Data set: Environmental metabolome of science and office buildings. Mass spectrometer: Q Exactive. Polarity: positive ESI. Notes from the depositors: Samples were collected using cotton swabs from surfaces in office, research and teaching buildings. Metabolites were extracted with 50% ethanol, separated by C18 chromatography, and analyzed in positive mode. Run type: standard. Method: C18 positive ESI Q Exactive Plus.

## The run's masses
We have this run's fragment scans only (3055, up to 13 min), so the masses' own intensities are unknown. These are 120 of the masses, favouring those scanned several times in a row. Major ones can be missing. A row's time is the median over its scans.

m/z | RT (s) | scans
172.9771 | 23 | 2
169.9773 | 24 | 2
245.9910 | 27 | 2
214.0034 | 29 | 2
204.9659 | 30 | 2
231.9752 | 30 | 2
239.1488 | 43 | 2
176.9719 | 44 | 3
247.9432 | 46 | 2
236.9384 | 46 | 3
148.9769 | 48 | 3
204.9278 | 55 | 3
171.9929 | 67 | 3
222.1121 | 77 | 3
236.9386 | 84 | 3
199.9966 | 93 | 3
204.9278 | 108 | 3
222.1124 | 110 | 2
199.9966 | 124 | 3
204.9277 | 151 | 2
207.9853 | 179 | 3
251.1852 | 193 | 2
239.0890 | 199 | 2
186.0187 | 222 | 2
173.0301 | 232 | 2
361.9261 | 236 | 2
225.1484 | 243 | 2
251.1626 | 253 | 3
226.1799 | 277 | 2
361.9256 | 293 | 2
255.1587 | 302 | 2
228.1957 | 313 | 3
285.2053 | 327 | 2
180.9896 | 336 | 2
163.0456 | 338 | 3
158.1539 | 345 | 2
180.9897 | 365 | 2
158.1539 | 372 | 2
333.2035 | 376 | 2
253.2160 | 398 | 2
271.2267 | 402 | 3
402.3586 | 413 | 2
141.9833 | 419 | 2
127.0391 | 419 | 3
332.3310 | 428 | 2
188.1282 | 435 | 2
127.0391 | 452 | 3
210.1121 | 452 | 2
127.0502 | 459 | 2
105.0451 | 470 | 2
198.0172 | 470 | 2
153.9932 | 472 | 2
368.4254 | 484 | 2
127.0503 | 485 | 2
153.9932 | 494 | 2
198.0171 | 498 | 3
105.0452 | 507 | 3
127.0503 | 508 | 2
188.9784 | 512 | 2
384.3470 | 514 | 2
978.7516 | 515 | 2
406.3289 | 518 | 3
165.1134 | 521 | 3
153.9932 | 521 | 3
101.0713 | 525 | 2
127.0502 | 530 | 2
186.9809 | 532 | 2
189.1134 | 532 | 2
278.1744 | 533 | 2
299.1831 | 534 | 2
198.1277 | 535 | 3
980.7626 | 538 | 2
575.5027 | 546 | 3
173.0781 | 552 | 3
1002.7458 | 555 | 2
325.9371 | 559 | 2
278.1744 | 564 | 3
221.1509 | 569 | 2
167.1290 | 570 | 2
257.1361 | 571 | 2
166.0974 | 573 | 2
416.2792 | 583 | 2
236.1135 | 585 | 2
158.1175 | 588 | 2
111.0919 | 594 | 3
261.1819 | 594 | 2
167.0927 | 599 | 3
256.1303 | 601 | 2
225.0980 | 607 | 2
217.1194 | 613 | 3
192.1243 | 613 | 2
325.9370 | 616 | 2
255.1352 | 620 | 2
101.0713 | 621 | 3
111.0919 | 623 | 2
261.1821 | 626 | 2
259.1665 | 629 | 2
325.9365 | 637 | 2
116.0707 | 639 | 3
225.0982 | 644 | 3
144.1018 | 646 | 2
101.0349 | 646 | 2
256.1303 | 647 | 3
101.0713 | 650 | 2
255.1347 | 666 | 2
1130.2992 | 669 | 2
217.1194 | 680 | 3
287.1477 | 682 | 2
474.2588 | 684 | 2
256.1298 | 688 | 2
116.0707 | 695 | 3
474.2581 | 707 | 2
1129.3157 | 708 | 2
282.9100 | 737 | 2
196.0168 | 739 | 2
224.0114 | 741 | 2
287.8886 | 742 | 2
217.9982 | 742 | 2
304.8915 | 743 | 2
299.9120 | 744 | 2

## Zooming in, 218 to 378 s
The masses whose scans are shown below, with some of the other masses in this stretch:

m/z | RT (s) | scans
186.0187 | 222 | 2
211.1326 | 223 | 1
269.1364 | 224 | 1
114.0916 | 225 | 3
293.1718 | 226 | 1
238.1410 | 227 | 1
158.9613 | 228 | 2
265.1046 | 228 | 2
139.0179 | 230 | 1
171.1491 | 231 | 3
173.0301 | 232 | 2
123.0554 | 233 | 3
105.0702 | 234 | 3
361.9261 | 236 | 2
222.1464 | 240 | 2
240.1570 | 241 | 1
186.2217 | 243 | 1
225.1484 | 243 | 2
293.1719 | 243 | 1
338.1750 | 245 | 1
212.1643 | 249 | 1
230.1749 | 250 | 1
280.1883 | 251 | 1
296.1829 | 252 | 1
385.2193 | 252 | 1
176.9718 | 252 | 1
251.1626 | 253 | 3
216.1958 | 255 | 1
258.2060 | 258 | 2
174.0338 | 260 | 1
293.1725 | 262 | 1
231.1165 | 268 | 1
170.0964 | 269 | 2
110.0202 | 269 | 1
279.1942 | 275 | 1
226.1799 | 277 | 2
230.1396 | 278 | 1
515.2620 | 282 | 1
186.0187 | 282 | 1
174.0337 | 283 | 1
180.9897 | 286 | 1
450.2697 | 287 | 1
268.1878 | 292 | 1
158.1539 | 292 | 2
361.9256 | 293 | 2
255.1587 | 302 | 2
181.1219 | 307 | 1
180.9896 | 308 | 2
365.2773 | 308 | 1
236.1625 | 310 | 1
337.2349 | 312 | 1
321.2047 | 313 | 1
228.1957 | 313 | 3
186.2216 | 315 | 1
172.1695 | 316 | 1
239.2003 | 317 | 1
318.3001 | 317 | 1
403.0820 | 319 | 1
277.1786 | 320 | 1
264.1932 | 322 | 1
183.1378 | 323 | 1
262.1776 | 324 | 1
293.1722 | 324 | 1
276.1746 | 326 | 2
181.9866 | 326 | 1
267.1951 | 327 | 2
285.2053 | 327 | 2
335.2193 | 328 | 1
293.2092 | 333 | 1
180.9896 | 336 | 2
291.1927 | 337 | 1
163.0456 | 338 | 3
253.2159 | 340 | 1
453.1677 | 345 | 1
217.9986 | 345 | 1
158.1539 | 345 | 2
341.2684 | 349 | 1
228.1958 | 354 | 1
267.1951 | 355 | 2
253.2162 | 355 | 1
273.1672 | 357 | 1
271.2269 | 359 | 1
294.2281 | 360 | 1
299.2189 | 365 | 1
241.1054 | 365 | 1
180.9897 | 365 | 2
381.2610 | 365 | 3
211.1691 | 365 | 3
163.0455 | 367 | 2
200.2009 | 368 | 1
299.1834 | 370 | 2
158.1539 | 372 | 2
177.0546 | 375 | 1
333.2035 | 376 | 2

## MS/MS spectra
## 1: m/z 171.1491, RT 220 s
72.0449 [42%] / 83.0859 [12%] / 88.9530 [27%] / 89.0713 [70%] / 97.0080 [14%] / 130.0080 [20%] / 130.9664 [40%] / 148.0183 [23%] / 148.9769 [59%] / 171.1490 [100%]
[M+H]+ of C9H18N2O; best candidate, uncertain: 3-Cyclohexyl-1,1-dimethylurea, CN(C)C(=O)NC1CCCCC1.

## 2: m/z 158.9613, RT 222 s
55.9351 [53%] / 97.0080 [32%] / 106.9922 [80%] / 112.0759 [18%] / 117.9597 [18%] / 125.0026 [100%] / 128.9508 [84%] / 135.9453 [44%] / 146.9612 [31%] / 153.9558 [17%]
Reads as salt cluster ion.

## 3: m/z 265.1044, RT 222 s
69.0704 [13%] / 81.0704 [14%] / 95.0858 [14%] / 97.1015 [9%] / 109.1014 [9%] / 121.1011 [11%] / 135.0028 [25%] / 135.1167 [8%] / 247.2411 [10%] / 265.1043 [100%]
By mass alone: 135.1167 C10H15+, 121.1011 C9H13+, 109.1014 C8H13+, 97.1015 C7H13+, 95.0858 C7H11+, 81.0704 C6H9+, 69.0704 C5H9+.

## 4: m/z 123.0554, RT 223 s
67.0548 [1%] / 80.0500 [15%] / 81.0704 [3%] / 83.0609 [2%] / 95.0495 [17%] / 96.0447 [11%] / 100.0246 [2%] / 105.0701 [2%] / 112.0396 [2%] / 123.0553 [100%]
Composition C6H7N2O+; not identified further. Likely class: Pyridines and derivatives.
Peaks:
- 67.0548 C5H7+
- 80.0500 C5H6N+
- 96.0447 C5H6NO+
- 123.0553 precursor

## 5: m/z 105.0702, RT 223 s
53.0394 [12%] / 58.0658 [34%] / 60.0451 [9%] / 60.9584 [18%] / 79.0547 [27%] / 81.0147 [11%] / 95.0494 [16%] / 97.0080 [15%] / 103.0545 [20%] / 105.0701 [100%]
By mass alone: 103.0545 C8H7+, 79.0547 C6H7+.

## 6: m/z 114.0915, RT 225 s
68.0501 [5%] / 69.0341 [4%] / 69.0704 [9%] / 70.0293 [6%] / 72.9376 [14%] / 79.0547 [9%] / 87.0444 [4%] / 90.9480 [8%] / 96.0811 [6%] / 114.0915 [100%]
[M+H]+ of C6H11NO; best candidate, uncertain: Caprolactam, OC1=NCCCCC1.
Peaks:
- 68.0501 C4H6N+
- 69.0341 C4H5O+
- 69.0704 C5H9+
- 70.0293 C3H4NO+
- 79.0547 C6H7+
- 96.0811 C6H10N+
- 114.0915 precursor
Chance of each structure:
- 51% Caprolactam, OC1=NCCCCC1 as [M+H]+
- 6% Aminocaproic acid, NCCCCCC(=O)O as [M+H-H2O]+
- 43% other

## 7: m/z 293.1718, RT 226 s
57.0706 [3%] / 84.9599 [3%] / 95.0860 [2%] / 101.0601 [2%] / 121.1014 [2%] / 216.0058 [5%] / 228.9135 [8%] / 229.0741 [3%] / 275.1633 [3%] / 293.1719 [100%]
Ion formula probably C15H26NaO4+. This spectrum alone may not be enough to confirm it.

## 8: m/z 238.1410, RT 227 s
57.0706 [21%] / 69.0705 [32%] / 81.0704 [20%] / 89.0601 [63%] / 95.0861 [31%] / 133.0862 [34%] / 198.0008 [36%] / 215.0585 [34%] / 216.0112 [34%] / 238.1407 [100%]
Ion formula probably C11H21NNaO3+. Another ion of the same compound would help confirm this.
Peaks:
- 57.0706 C4H9+
- 69.0705 C5H9+
- 81.0704 C6H9+
- 95.0861 C7H11+
- 238.1407 precursor

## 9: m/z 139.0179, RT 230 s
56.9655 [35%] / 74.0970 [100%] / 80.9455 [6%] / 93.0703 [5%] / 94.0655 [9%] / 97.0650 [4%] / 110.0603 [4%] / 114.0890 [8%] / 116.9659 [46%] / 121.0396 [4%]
Unassigned.

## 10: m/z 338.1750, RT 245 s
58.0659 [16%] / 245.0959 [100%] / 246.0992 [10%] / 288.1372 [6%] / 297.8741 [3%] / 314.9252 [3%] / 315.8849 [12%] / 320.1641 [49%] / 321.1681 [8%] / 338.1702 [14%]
Ion formula probably C21H24NO3+.
Peaks:
- 58.0659 C3H8N+
- 245.0959 C18H13O+
- 320.1641 C21H22NO2+

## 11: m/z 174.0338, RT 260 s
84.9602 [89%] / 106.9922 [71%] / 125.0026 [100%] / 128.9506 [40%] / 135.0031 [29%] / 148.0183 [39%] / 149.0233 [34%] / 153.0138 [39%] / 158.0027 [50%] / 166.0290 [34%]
No confident match or formula.

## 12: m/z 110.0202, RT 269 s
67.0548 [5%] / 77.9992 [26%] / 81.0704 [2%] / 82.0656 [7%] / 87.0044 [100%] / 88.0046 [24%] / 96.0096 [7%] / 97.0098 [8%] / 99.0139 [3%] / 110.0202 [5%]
Reads as inorganic or metal-containing ion.

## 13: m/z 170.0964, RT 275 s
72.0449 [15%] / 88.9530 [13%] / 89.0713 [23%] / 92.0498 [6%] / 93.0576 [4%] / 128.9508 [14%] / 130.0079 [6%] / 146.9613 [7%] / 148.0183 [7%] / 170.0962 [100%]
Ion formula probably C12H12N+. Possibly formed in the source.

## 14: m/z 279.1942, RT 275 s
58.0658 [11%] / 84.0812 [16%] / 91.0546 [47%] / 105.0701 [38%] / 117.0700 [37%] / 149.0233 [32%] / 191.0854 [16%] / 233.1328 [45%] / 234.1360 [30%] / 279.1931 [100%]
Ion formula probably C20H24N+. What was isolated is the M+1 isotope of that ion.

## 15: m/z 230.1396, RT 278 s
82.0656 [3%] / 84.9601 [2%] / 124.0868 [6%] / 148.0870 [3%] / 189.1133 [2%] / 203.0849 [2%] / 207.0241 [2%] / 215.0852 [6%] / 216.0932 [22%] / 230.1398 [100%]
Ion formula probably C12H16N5+. This spectrum alone may not be enough to confirm it.

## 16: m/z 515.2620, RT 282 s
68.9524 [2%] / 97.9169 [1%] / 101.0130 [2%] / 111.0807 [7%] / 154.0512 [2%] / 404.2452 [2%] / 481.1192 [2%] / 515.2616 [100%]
Composition C27H40NaO8+; not identified further. Another ion of the same compound would help confirm this.

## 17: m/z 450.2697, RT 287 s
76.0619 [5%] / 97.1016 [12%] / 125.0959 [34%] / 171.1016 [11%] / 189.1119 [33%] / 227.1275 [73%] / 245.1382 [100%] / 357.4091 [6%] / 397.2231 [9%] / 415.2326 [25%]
Ion formula probably C21H40NO9+.
Peaks:
- 97.1016 C7H13+
- 125.0959 C8H13O+
- 171.1016 C9H15O3+
- 189.1119 C9H17O4+
- 227.1275 C12H19O4+
- 245.1382 C12H21O5+
- 397.2231 C21H33O7+
- 415.2326 C21H35O8+

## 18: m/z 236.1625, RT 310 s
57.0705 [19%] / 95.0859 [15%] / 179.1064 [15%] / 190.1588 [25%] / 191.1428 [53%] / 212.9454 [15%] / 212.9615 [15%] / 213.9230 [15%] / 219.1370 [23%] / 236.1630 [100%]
Losses from the precursor: NH3 to 219.1370. By mass alone: 95.0859 C7H11+, 57.0705 C4H9+.

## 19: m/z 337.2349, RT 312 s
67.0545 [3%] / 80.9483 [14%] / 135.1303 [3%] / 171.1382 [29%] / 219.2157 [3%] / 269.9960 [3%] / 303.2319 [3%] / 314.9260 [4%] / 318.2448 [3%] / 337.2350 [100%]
By mass alone: 171.1382 C10H19O2+, 67.0545 C5H7+.

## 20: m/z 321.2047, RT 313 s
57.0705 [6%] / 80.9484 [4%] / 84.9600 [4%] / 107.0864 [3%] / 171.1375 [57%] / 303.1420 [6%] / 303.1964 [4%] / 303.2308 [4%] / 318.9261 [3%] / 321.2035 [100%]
By mass alone: 107.0864 C8H11+, 57.0705 C4H9+.

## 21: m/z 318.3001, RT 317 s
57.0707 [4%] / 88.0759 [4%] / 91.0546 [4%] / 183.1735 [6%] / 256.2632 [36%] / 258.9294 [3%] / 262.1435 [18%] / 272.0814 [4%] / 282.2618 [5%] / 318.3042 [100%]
By mass alone: 91.0546 C7H7+, 88.0759 C4H10NO+.

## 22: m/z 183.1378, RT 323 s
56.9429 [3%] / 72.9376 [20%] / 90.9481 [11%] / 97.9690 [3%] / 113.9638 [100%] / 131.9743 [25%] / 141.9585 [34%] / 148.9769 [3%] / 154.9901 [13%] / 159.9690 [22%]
Likely formula C11H18O2 ([M+H]+, ion C11H19O2+). Much of the strong signal is not assigned to this ion.

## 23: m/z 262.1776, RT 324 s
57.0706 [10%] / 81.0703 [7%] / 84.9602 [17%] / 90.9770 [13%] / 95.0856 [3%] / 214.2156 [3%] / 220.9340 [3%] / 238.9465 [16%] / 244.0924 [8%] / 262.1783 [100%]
Composition C14H25NNaO2+; not identified further. Another ion of the same compound would help confirm this.

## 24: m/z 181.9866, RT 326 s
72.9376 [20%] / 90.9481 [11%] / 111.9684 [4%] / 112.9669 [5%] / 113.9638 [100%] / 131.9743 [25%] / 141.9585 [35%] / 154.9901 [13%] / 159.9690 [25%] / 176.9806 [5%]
Reads as inorganic or metal-containing ion.

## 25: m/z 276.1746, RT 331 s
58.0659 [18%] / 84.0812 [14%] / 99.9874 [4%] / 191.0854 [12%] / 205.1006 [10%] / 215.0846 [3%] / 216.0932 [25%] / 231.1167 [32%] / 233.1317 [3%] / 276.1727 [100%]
Formula candidates: C20H22N+ 0.91. If right, neutral C20H21N, [M+H]+. Assuming C20H22N+: assigned ions: 231.1167 C18H15+, 191.0854 C15H11+, 84.0812 C5H10N+, 58.0659 C3H8N+. Losses from the precursor: C2H7N to 231.1167.

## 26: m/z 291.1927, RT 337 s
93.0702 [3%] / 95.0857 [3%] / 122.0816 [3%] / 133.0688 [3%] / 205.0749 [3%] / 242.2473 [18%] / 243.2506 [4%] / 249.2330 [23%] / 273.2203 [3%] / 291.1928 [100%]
By mass alone: 122.0816 C4H12NO3+, 95.0857 C7H11+, 93.0702 C7H9+.

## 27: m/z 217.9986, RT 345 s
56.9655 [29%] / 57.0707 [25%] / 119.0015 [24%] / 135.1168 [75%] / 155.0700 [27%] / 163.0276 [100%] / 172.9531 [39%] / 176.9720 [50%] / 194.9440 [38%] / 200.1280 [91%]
Unassigned.

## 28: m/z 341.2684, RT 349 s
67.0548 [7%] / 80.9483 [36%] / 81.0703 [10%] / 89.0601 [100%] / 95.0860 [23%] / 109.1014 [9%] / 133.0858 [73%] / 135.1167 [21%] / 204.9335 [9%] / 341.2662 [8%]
Likely formula C20H36O4 ([M+H]+, ion C20H37O4+).
Peaks:
- 67.0548 C5H7+
- 81.0703 C6H9+
- 95.0860 C7H11+
- 109.1014 C8H13+
- 135.1167 C10H15+
- 341.2662 precursor

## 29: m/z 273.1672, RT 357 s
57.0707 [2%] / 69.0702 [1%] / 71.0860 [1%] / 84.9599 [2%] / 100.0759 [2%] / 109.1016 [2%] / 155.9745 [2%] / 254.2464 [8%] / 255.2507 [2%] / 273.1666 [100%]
By mass alone: 109.1016 C8H13+, 100.0759 C5H10NO+, 71.0860 C5H11+, 69.0702 C5H9+.

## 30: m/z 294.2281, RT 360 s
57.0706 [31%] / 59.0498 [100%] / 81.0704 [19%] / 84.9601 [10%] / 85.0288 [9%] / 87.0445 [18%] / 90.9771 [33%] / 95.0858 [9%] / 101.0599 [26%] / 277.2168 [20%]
Likely formula C14H28O5 ([M+NH4]+, ion C14H32NO5+). A better scan would help confirm this.
Peaks:
- 57.0706 C4H9+
- 59.0498 C3H7O+
- 81.0704 C6H9+
- 85.0288 C4H5O2+
- 87.0445 C4H7O2+
- 95.0858 C7H11+
- 101.0599 C5H9O2+

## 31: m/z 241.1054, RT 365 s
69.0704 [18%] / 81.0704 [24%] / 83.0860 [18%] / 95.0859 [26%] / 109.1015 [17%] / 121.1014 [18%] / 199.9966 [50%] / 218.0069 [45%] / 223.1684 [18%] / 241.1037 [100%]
Ion formula probably C10H18NaO5+.
Peaks:
- 69.0704 C5H9+
- 81.0704 C6H9+
- 83.0860 C6H11+
- 95.0859 C7H11+
- 109.1015 C8H13+
- 121.1014 C9H13+
- 241.1037 precursor

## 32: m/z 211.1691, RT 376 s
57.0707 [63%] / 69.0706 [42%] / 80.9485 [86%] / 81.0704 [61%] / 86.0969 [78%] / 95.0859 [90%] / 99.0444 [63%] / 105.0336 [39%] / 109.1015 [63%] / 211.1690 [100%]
By mass alone: 109.1015 C8H13+, 99.0444 C5H7O2+, 95.0859 C7H11+, 81.0704 C6H9+, 69.0706 C5H9+.

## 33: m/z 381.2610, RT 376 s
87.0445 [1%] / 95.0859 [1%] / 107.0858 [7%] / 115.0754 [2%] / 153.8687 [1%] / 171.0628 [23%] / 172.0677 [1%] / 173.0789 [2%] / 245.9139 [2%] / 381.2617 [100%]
Ion formula probably C20H38NaO5+. Another ion of the same compound would help confirm this.
Peaks:
- 87.0445 C4H7O2+
- 95.0859 C7H11+
- 107.0858 C8H11+
- 115.0754 C6H11O2+
- 171.0628 C6H12NaO4+
- 173.0789 C6H14NaO4+
- 381.2617 precursor

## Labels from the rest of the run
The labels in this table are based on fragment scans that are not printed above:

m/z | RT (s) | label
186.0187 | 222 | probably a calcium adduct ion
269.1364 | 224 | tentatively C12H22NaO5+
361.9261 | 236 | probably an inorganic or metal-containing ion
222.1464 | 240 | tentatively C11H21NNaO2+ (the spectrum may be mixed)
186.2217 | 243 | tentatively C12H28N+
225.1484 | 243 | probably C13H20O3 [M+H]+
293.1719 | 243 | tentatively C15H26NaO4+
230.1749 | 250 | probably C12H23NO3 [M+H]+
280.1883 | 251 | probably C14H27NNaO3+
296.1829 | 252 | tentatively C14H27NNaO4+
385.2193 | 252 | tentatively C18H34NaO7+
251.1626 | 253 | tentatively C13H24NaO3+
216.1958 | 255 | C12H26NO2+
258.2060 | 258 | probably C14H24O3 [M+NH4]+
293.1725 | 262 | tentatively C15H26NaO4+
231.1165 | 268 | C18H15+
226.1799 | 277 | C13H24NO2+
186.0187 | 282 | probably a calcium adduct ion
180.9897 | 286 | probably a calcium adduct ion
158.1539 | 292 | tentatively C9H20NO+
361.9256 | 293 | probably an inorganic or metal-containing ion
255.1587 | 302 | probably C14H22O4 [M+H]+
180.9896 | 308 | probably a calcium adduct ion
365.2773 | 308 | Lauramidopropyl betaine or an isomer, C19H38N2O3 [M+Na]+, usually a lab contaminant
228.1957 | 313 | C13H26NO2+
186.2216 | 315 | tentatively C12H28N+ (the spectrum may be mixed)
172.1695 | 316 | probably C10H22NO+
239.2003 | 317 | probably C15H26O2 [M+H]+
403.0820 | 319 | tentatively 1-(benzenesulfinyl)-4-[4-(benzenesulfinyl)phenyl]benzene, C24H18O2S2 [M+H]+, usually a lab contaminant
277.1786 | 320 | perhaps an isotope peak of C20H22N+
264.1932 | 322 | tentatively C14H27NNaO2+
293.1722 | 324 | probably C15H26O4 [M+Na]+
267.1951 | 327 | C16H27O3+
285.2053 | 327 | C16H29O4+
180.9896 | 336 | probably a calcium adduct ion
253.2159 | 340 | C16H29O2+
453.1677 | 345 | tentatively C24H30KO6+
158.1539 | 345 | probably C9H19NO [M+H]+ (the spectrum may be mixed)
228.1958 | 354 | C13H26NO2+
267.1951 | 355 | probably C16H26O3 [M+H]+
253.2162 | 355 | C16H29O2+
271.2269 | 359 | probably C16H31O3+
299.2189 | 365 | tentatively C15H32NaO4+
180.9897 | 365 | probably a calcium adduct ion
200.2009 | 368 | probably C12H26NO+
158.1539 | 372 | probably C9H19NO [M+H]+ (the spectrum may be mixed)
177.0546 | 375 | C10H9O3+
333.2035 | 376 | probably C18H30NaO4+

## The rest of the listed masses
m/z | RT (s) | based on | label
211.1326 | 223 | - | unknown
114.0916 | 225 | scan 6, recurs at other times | tentatively Caprolactam, C6H11NO [M+H]+, usually a lab contaminant (perhaps background, or a peak's tail)
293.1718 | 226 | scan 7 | tentatively C15H26NaO4+
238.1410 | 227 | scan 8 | tentatively C11H21NNaO3+
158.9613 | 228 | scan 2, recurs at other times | probably a salt cluster ion (perhaps background, or a peak's tail)
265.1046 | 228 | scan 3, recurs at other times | unknown (perhaps background, or a peak's tail)
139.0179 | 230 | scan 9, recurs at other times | unknown (perhaps background, or a peak's tail)
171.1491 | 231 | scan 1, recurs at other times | tentatively 3-Cyclohexyl-1,1-dimethylurea, C9H18N2O [M+H]+ (perhaps background, or a peak's tail)
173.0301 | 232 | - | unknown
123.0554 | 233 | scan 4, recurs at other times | C6H7N2O+ (perhaps background, or a peak's tail)
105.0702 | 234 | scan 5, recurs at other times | unknown (perhaps background, or a peak's tail)
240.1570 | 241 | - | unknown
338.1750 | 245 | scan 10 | tentatively C21H24NO3+
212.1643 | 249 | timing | probably [M+H-H2O]+ of the molecule that gives 230.1749 (C12H23NO3)
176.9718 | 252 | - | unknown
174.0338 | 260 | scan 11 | unknown
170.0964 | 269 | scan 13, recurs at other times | tentatively C12H12N+ (perhaps background, or a peak's tail)
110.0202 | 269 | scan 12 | probably an inorganic or metal-containing ion
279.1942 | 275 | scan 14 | perhaps an isotope peak of C20H24N+
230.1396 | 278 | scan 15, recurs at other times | tentatively C12H16N5+ (perhaps background, or a peak's tail)
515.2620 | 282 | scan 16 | probably C27H40NaO8+
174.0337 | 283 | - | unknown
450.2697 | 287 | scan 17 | tentatively C21H40NO9+
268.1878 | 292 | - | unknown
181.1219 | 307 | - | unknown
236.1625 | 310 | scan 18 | unknown
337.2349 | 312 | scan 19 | unknown
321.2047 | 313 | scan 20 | unknown
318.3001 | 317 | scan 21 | unknown
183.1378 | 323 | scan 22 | probably C11H18O2 [M+H]+ (the spectrum may be mixed)
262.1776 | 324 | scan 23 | probably C14H25NNaO2+
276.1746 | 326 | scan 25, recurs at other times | unknown (perhaps background, or a peak's tail)
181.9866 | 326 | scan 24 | probably an inorganic or metal-containing ion
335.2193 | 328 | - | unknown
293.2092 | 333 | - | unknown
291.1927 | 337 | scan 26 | unknown
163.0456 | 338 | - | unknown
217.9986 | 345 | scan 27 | unknown
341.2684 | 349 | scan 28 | probably C20H36O4 [M+H]+
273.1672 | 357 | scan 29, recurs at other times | unknown (perhaps background, or a peak's tail)
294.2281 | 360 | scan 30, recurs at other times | probably C14H28O5 [M+NH4]+ (perhaps background, or a peak's tail)
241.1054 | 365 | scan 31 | tentatively C10H18NaO5+
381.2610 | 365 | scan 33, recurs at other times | tentatively C20H38NaO5+ (perhaps background, or a peak's tail)
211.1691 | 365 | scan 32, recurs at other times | unknown (perhaps background, or a peak's tail)
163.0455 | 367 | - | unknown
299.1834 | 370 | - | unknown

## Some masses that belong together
- At 250 s, 2 masses probably come from one molecule, C12H23NO3: 230.1749 [M+H]+ and 212.1643 [M+H-H2O]+.